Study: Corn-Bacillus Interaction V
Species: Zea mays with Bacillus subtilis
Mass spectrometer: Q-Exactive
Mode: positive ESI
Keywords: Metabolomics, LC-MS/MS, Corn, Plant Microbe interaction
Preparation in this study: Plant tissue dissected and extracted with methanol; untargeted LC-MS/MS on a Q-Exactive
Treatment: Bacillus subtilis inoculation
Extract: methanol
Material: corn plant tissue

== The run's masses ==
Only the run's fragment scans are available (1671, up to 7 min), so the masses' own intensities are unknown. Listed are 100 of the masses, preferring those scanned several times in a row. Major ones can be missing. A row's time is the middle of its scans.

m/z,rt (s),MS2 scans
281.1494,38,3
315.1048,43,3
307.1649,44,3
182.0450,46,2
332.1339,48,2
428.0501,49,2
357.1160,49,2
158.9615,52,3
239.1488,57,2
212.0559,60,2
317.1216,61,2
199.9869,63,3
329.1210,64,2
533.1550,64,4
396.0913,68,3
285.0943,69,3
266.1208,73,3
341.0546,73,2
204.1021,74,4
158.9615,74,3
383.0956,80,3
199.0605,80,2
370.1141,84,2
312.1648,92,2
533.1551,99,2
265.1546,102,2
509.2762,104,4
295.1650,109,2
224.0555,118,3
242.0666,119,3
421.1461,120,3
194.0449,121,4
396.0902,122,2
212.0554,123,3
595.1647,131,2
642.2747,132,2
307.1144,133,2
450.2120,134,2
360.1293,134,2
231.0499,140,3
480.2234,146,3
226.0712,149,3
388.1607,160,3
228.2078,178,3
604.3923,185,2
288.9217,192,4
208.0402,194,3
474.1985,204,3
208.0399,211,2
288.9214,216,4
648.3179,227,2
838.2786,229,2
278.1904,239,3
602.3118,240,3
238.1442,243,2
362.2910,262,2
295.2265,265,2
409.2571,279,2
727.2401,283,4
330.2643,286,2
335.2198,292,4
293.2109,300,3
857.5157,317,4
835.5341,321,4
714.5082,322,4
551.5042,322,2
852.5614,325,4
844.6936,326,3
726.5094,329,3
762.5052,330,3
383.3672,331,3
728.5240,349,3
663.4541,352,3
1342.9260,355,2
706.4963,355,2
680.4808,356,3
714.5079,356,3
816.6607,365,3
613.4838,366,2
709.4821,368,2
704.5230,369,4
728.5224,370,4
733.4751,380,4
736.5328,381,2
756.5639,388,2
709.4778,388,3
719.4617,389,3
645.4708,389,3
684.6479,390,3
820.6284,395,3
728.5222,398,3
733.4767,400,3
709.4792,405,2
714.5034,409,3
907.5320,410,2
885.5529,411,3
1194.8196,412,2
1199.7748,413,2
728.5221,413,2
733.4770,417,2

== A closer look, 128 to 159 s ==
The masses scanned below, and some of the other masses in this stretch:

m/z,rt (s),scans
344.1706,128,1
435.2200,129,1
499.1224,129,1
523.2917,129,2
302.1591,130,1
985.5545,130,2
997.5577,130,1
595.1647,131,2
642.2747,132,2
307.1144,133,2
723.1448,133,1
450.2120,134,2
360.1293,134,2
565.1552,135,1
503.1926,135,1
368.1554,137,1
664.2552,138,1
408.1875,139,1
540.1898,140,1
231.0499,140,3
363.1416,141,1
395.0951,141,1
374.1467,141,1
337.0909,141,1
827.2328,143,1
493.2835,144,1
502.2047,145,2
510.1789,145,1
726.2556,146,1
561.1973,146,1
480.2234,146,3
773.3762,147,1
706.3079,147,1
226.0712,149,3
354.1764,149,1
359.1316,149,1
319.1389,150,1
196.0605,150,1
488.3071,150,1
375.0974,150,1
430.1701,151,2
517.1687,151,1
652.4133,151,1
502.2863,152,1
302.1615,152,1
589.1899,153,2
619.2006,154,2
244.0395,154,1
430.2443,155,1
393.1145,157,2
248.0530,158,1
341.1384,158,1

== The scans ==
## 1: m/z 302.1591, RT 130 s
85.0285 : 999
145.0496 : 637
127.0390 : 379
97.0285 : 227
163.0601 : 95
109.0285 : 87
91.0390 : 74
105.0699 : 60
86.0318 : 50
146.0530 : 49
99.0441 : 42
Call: Neutral formula C14H20O6 ([M+NH4]+); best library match Phenylethyl 2-Glucoside, SMILES C1(O)C(O)C(CO)OC(OCCc2ccccc2)C1O. Stereochemistry is not determined.
Assigned peaks:
- 163.0601: C6H11O5+
- 145.0496: C6H9O4+
- 127.0390: C6H7O3+
- 109.0285: C6H5O2+
- 105.0699: C8H9+
- 99.0441: C5H7O2+
- 97.0285: C5H5O2+
- 91.0390: C3H7O3+
- 85.0285: C4H5O2+

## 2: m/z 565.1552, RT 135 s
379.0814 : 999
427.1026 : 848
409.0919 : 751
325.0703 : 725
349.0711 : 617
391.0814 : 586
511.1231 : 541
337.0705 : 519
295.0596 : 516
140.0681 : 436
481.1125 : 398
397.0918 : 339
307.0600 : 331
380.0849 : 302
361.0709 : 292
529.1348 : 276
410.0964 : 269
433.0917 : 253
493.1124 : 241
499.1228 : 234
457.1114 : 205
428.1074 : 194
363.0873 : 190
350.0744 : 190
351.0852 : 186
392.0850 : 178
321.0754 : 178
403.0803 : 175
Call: Level 2: Isoschaftoside | C26H28O14 | [M+H]+ | O=c1cc(-c2ccc(O)cc2)oc2c(C3OC(CO)C(O)C(O)C3O)c(O)c(C3OCC(O)C(O)C3O)c(O)c12 Isomers are not excluded.
Assigned peaks:
- 529.1348: C26H25O12+ (2 H2O lost)
- 511.1231: C26H23O11+ (3 H2O lost)
- 499.1228: C25H23O11+
- 493.1124: C26H21O10+
- 481.1125: C25H21O10+
- 457.1114: C23H21O10+
- 433.0917: C24H17O8+
- 427.1026: C22H19O9+
- 403.0803: C23H15O7+
- 397.0918: C21H17O8+
- 351.0852: C20H15O6+
- 337.0705: C19H13O6+
- 325.0703: C18H13O6+
- 321.0754: C19H13O5+
- 307.0600: C18H11O5+
- 295.0596: C17H11O5+

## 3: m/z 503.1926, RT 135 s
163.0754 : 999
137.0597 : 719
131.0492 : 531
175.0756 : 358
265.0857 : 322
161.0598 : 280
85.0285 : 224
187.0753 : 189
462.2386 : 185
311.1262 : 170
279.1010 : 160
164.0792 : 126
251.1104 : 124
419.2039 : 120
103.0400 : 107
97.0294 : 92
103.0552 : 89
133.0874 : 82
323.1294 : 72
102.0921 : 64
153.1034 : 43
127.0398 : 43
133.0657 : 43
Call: The ion is C26H31O10+.
Assigned peaks:
- 323.1294: C20H19O4+
- 279.1010: C18H15O3+
- 265.0857: C17H13O3+
- 187.0753: C12H11O2+
- 175.0756: C11H11O2+
- 163.0754: C10H11O2+
- 161.0598: C10H9O2+
- 137.0597: C8H9O2+
- 133.0657: C9H9O+
- 131.0492: C9H7O+
- 127.0398: C6H7O3+
- 103.0552: C8H7+
- 103.0400: C4H7O3+
- 97.0294: C5H5O2+
- 85.0285: C4H5O2+

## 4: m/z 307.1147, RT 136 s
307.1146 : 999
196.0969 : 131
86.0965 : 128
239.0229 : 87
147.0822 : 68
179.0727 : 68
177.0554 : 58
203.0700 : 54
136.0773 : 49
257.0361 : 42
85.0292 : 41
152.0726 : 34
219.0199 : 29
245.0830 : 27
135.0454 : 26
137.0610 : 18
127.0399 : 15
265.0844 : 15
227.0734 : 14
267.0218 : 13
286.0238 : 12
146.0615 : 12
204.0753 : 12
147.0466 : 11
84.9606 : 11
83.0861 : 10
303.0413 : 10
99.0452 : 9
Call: Elutes with scan 1, and the two masses fit one molecule, C14H20O6, as [M+NH4]+ there and [M+Na]+ here. From this scan alone: By mass alone: 127.0399 C6H7O3+, 86.0965 C5H12N+, 85.0292 C4H5O2+, 83.0861 C6H11+. Possible markers: 86.0965 (leucine or isoleucine immonium).

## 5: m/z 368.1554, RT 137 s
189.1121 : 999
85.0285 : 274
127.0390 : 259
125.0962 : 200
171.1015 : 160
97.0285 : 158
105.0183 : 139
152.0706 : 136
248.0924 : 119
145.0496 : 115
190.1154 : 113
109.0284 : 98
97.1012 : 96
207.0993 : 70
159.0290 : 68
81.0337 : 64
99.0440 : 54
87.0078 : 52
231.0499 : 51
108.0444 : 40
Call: C14H26NO10+; most likely C14H22O10 as [M+NH4]+. No structure assigned.
Assigned peaks:
- 248.0924: C13H14NO4+
- 189.1121: C9H17O4+
- 171.1015: C9H15O3+
- 159.0290: C6H7O5+
- 152.0706: C8H10NO2+
- 145.0496: C6H9O4+
- 127.0390: C6H7O3+
- 125.0962: C8H13O+
- 109.0284: C6H5O2+
- 105.0183: C3H5O4+
- 99.0440: C5H7O2+
- 97.1012: C7H13+
- 97.0285: C5H5O2+
- 87.0078: C3H3O3+
- 85.0285: C4H5O2+
- 81.0337: C5H5O+

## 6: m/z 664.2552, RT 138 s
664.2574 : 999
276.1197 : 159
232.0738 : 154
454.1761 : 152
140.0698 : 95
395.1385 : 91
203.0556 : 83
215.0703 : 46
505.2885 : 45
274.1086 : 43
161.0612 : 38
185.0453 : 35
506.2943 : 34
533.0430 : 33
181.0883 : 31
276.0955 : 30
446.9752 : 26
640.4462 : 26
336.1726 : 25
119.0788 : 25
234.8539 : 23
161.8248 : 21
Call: Tentative composition C30H43NNaO14+. This ion alone may not settle the call.
Assigned peaks:
- 664.2574: C30H43NNaO14+ precursor
- 395.1385: C12H27O14+
- 276.1197: C13H19NNaO4+
- 274.1086: C15H16NO4+
- 232.0738: C14H11NNaO+
- 215.0703: C13H11O3+
- 203.0556: C8H11O6+
- 185.0453: C8H9O5+
- 181.0883: C13H11N+•
- 140.0698: C7H10NO2+

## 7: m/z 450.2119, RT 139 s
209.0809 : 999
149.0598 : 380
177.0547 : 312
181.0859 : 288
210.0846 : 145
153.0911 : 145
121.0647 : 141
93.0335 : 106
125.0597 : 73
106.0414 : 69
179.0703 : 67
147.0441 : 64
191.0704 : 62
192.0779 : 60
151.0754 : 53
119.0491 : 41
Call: C23H32NO8+; most likely C23H28O8 as [M+NH4]+. No structure assigned.
Assigned peaks:
- 209.0809: C11H13O4+
- 191.0704: C11H11O3+
- 181.0859: C10H13O3+
- 179.0703: C10H11O3+
- 177.0547: C10H9O3+
- 153.0911: C9H13O2+
- 151.0754: C9H11O2+
- 149.0598: C9H9O2+
- 147.0441: C9H7O2+
- 125.0597: C7H9O2+
- 121.0647: C8H9O+
- 119.0491: C8H7O+
- 93.0335: C6H5O+

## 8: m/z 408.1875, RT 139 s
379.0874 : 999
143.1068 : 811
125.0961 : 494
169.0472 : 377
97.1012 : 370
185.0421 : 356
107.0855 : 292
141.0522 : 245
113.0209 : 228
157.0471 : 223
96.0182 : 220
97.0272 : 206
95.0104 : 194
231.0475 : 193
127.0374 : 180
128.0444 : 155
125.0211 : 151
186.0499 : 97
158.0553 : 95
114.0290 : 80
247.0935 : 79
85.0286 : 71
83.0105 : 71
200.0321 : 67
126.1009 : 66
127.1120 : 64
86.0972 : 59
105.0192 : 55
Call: By mass alone: 143.1068 C8H15O2+, 127.1120 C8H15O+, 107.0855 C8H11+, 105.0192 C3H5O4+, 97.1012 C7H13+, 86.0972 C5H12N+, 85.0286 C4H5O2+.

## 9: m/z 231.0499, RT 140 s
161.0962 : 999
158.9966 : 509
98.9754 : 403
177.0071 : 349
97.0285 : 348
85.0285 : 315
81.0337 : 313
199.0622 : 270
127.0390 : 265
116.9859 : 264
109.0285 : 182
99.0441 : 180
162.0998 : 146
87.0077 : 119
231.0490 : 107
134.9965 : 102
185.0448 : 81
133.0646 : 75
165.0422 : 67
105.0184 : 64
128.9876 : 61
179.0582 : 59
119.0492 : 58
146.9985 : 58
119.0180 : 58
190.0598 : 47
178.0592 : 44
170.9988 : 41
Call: The ion is C9H11O7+. This scan alone may not settle the call. Some main peaks are unassigned, so the spectrum may be mixed.

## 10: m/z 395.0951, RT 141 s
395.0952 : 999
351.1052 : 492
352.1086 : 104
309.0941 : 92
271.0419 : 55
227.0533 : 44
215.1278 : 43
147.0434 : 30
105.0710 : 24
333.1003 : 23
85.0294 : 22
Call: C16H20NaO10+; most likely C16H20O10 as [M+Na]+. No structure assigned.
Structure candidates for C16H20O10 [M+Na]+, most likely first:
- 16% COc1ccc(OC2OC(COC(=O)CC(=O)O)C(O)C(O)C2O)cc1 (in silico)
- 84% other
Assigned peaks:
- 395.0952: C16H20NaO10+ precursor
- 351.1052: C15H20NaO8+ (CO2 lost)
- 309.0941: C13H18NaO7+ (C3H2O3 lost)
- 271.0419: C9H12NaO8+
- 227.0533: C8H12NaO6+
- 147.0434: C9H7O2+
- 85.0294: C4H5O2+

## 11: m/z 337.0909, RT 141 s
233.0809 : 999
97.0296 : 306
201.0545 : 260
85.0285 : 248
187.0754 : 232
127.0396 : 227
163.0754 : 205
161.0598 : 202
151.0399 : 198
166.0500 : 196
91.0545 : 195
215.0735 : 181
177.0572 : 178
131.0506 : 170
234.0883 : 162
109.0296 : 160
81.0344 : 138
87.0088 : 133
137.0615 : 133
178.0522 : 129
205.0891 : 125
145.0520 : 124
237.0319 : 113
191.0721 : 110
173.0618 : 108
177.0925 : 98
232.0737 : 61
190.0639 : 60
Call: Probably not a sample metabolite as such: calcium adduct ion, CaC11H20N3O5Na+.

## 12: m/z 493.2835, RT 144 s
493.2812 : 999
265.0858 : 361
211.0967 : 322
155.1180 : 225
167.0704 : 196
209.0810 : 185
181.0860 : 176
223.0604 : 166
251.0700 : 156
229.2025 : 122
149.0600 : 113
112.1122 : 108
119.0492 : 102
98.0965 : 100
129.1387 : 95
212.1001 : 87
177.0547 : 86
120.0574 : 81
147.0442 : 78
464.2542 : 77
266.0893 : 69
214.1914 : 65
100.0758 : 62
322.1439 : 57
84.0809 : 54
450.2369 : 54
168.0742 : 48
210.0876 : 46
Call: Tentative composition C28H37N4O4+. This scan alone may not settle the call.
Structure candidates for C28H36N4O4 [M+H]+, most likely first:
- 24% O=C1C2c3cc(ccc3OC2c2ccc(O)cc2)C2CC(O)=NCCCN1CCCCNCCCN2
- 7% O=C1CC2NCCCNCCCCN(CCCN1)C(=O)C=Cc1ccc(O)c(c1)Oc1ccc2cc1
- 4% O=C1CC2NCCCNCCCCN(CCCN1)C(=O)C1c3c(cccc32)OC1c1ccc(O)cc1
- 65% other
Assigned peaks:
- 493.2812: C28H37N4O4+ precursor
- 464.2542: C27H34N3O4+ (CH3N lost)
- 450.2369: C26H32N3O4+ (C2H5N lost)
- 322.1439: C20H20NO3+
- 265.0858: C17H13O3+
- 251.0700: C16H11O3+
- 229.2025: C11H25N4O+
- 214.1914: C11H24N3O+
- 211.0967: C11H15O4+
- 210.0876: C9H12N3O3+
- 209.0810: C11H13O4+
- 181.0860: C10H13O3+
- 177.0547: C10H9O3+
- 167.0704: C9H11O3+
- 155.1180: C8H15N2O+
- 149.0600: C9H9O2+
- 147.0442: C9H7O2+
- 129.1387: C7H17N2+
- 120.0574: C8H8O+•
- 119.0492: C8H7O+
- 112.1122: C7H14N+
- 100.0758: C5H10NO+
- 98.0965: C6H12N+
- 84.0809: C5H10N+

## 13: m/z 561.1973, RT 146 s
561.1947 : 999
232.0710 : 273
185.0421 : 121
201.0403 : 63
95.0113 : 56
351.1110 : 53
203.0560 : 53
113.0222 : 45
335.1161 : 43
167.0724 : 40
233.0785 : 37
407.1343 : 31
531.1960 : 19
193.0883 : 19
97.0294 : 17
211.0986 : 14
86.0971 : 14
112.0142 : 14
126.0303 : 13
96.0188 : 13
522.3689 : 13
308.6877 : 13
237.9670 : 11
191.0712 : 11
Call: C26H34NaO12+; most likely C26H34O12 as [M+Na]+. No structure assigned.
Assigned peaks:
- 561.1947: C26H34NaO12+ precursor
- 407.1343: C20H23O9+
- 233.0785: C11H14NaO4+
- 232.0710: C11H13NaO4+•
- 203.0560: C8H11O6+
- 201.0403: C8H9O6+
- 191.0712: C11H11O3+
- 185.0421: C6H10NaO5+
- 97.0294: C5H5O2+
- 95.0113: C3H4NaO2+

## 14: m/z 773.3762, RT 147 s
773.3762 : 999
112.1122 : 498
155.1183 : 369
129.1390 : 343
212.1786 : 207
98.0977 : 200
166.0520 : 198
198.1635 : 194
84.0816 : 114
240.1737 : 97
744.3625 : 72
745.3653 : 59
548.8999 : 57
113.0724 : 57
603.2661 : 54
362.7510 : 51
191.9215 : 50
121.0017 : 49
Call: By mass alone: 155.1183 C8H15N2O+, 129.1390 C7H17N2+, 112.1122 C7H14N+, 84.0816 C5H10N+. Possible markers: 84.0816 (lysine or pipecolate immonium).

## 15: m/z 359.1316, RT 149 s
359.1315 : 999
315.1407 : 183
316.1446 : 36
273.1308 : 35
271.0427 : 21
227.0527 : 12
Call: C14H24NaO9+; most likely C14H24O9 as [M+Na]+. No structure assigned. Likely class: Fatty Acyls.
Assigned peaks:
- 359.1315: C14H24NaO9+ precursor
- 315.1407: C13H24NaO7+ (CO2 lost)
- 273.1308: C11H22NaO6+ (C3H2O3 lost)
- 271.0427: C9H12NaO8+ (C5H12O lost)
- 227.0527: C8H12NaO6+

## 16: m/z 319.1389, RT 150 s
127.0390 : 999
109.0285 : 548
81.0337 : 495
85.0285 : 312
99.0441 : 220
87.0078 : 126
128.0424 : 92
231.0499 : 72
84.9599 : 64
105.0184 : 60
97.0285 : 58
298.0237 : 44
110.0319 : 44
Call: The ion is C14H23O8+.
Assigned peaks:
- 231.0499: C9H11O7+ (C5H12O lost)
- 127.0390: C6H7O3+
- 109.0285: C6H5O2+
- 105.0184: C3H5O4+
- 99.0441: C5H7O2+
- 97.0285: C5H5O2+
- 87.0078: C3H3O3+
- 85.0285: C4H5O2+
- 81.0337: C5H5O+

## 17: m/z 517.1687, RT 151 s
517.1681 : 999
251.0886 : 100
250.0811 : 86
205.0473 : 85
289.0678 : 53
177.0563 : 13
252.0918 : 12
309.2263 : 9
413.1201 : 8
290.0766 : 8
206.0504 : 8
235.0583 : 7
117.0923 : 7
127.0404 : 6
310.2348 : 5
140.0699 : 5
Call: C24H30NaO11+; most likely C24H30O11 as [M+Na]+. No structure assigned.
Assigned peaks:
- 517.1681: C24H30NaO11+ precursor
- 413.1201: C20H22NaO8+
- 289.0678: C13H14NaO6+
- 251.0886: C11H16NaO5+
- 250.0811: C11H15NaO5+•
- 235.0583: C10H12NaO5+
- 205.0473: C9H10NaO4+

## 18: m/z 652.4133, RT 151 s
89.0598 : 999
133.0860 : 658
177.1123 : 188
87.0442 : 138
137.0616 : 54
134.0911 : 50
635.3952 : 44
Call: Tentative: HO-PEG14-OH (C28H58O15, [M+NH4]+), O(CCOCCOCCOCCOCCO)CCOCCOCCOCCOCCOCCOCCOCCOCCO, or a close isomer.
Assigned peaks:
- 177.1123: C8H17O4+
- 133.0860: C6H13O3+
- 89.0598: C4H9O2+
- 87.0442: C4H7O2+

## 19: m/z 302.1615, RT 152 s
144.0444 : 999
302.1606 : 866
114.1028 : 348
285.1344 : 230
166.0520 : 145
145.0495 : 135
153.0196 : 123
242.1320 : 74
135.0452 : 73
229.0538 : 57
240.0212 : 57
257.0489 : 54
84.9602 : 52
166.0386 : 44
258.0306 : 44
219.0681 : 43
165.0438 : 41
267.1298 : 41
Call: C15H20N5O2+; most likely C15H19N5O2 as [M+H]+. No structure assigned.
Structure candidates for C15H19N5O2 [M+H]+, most likely first:
- 19% N=C(N)NCCCCNC(=O)C(=O)c1c[nH]c2ccccc12 (in silico)
- 81% other
Assigned peaks:
- 302.1606: C15H20N5O2+ precursor
- 285.1344: C15H17N4O2+ (NH3 lost)
- 166.0520: C11H6N2+•
- 144.0444: C9H6NO+
- 135.0452: C8H7O2+
- 114.1028: C5H12N3+

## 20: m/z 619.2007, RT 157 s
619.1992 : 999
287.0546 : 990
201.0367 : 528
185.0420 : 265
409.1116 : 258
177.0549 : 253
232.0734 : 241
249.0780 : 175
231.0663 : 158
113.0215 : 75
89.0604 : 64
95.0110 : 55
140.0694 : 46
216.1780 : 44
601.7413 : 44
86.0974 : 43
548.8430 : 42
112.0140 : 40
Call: C28H36NaO14+; most likely C28H36O14 as [M+Na]+. No structure assigned.
Structure candidates for C28H36O14 [M+Na]+, most likely first:
- 7% COc1cc(C(O)C(COC2OC(CO)C(O)C(O)C2O)Oc2c(OC)cc(C=CCO)cc2OC)cc2c1OCO2 (in silico)
- 3% COc1cc(C=CCO)cc(OC)c1OC(CO)C(=O)c1cc(OC)c(OC2OC(CO)C(O)C(O)C2O)c(OC)c1 (in silico)
- 90% other
Assigned peaks:
- 619.1992: C28H36NaO14+ precursor
- 287.0546: C15H11O6+
- 232.0734: C13H12O4+•
- 231.0663: C13H11O4+
- 201.0367: C6H10NaO6+
- 185.0420: C6H10NaO5+
- 177.0549: C10H9O3+
- 113.0215: C3H6NaO3+
- 95.0110: C3H4NaO2+
- 89.0604: C4H9O2+

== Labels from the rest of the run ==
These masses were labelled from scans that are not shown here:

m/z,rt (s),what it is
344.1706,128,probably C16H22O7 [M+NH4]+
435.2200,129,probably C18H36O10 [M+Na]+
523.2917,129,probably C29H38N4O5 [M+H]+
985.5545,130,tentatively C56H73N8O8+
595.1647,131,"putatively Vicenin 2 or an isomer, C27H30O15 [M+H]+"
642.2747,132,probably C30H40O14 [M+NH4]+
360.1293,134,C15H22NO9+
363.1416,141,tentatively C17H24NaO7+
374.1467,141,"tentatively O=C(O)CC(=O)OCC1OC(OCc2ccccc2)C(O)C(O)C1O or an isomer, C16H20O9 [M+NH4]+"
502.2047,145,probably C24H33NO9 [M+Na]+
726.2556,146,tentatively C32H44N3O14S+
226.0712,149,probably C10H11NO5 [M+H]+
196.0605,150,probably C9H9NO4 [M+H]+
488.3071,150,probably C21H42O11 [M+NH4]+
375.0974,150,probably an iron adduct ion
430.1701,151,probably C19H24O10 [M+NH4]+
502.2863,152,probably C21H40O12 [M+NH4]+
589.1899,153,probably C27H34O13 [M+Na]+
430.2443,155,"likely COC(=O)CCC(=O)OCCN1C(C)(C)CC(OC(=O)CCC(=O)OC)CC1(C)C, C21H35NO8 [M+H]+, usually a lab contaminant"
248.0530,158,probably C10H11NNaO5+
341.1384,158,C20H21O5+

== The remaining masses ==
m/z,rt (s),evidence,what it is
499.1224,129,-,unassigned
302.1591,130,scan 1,"putatively Phenylethyl 2-Glucoside or an isomer, C14H20O6 [M+NH4]+"
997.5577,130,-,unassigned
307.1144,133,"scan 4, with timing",probably [M+Na]+ of the molecule that gives 302.1591 (putatively Phenylethyl 2-Glucoside or an isomer)
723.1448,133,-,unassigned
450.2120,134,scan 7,probably C23H28O8 [M+NH4]+
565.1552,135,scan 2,"putatively Isoschaftoside, C26H28O14 [M+H]+"
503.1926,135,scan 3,C26H31O10+
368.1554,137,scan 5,probably C14H22O10 [M+NH4]+
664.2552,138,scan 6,tentatively C30H43NNaO14+
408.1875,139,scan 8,unassigned
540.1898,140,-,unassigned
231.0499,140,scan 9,probably C9H11O7+ (the spectrum may be mixed)
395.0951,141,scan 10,probably C16H20O10 [M+Na]+
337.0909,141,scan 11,probably a calcium adduct ion
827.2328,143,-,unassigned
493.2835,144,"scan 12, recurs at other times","tentatively C28H37N4O4+ (perhaps background, or a peak's tail)"
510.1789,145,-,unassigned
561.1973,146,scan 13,probably C26H34O12 [M+Na]+
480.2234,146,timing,probably [M+H]+ of the molecule that gives 502.2047 (C24H33NO9)
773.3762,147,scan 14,unassigned
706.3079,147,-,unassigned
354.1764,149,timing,probably [M+NH4]+ of the molecule that gives 359.1316 (C14H24O9)
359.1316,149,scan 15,probably C14H24O9 [M+Na]+
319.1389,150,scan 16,C14H23O8+
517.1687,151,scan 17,probably C24H30O11 [M+Na]+
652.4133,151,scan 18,"tentatively HO-PEG14-OH or an isomer, C28H58O15 [M+NH4]+, usually a lab contaminant"
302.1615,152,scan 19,probably C15H19N5O2 [M+H]+
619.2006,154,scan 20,probably C28H36O14 [M+Na]+
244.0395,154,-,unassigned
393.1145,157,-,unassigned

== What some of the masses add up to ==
- At 130 s, 2 masses probably come from one molecule, putatively Phenylethyl 2-Glucoside or an isomer (C14H20O6): 302.1591 [M+NH4]+ and 307.1144 [M+Na]+.
- At 145 s, 2 masses probably come from one molecule, C24H33NO9: 502.2047 [M+Na]+ and 480.2234 [M+H]+.
- At 149 s, 2 masses probably come from one molecule, C14H24O9: 359.1316 [M+Na]+ and 354.1764 [M+NH4]+.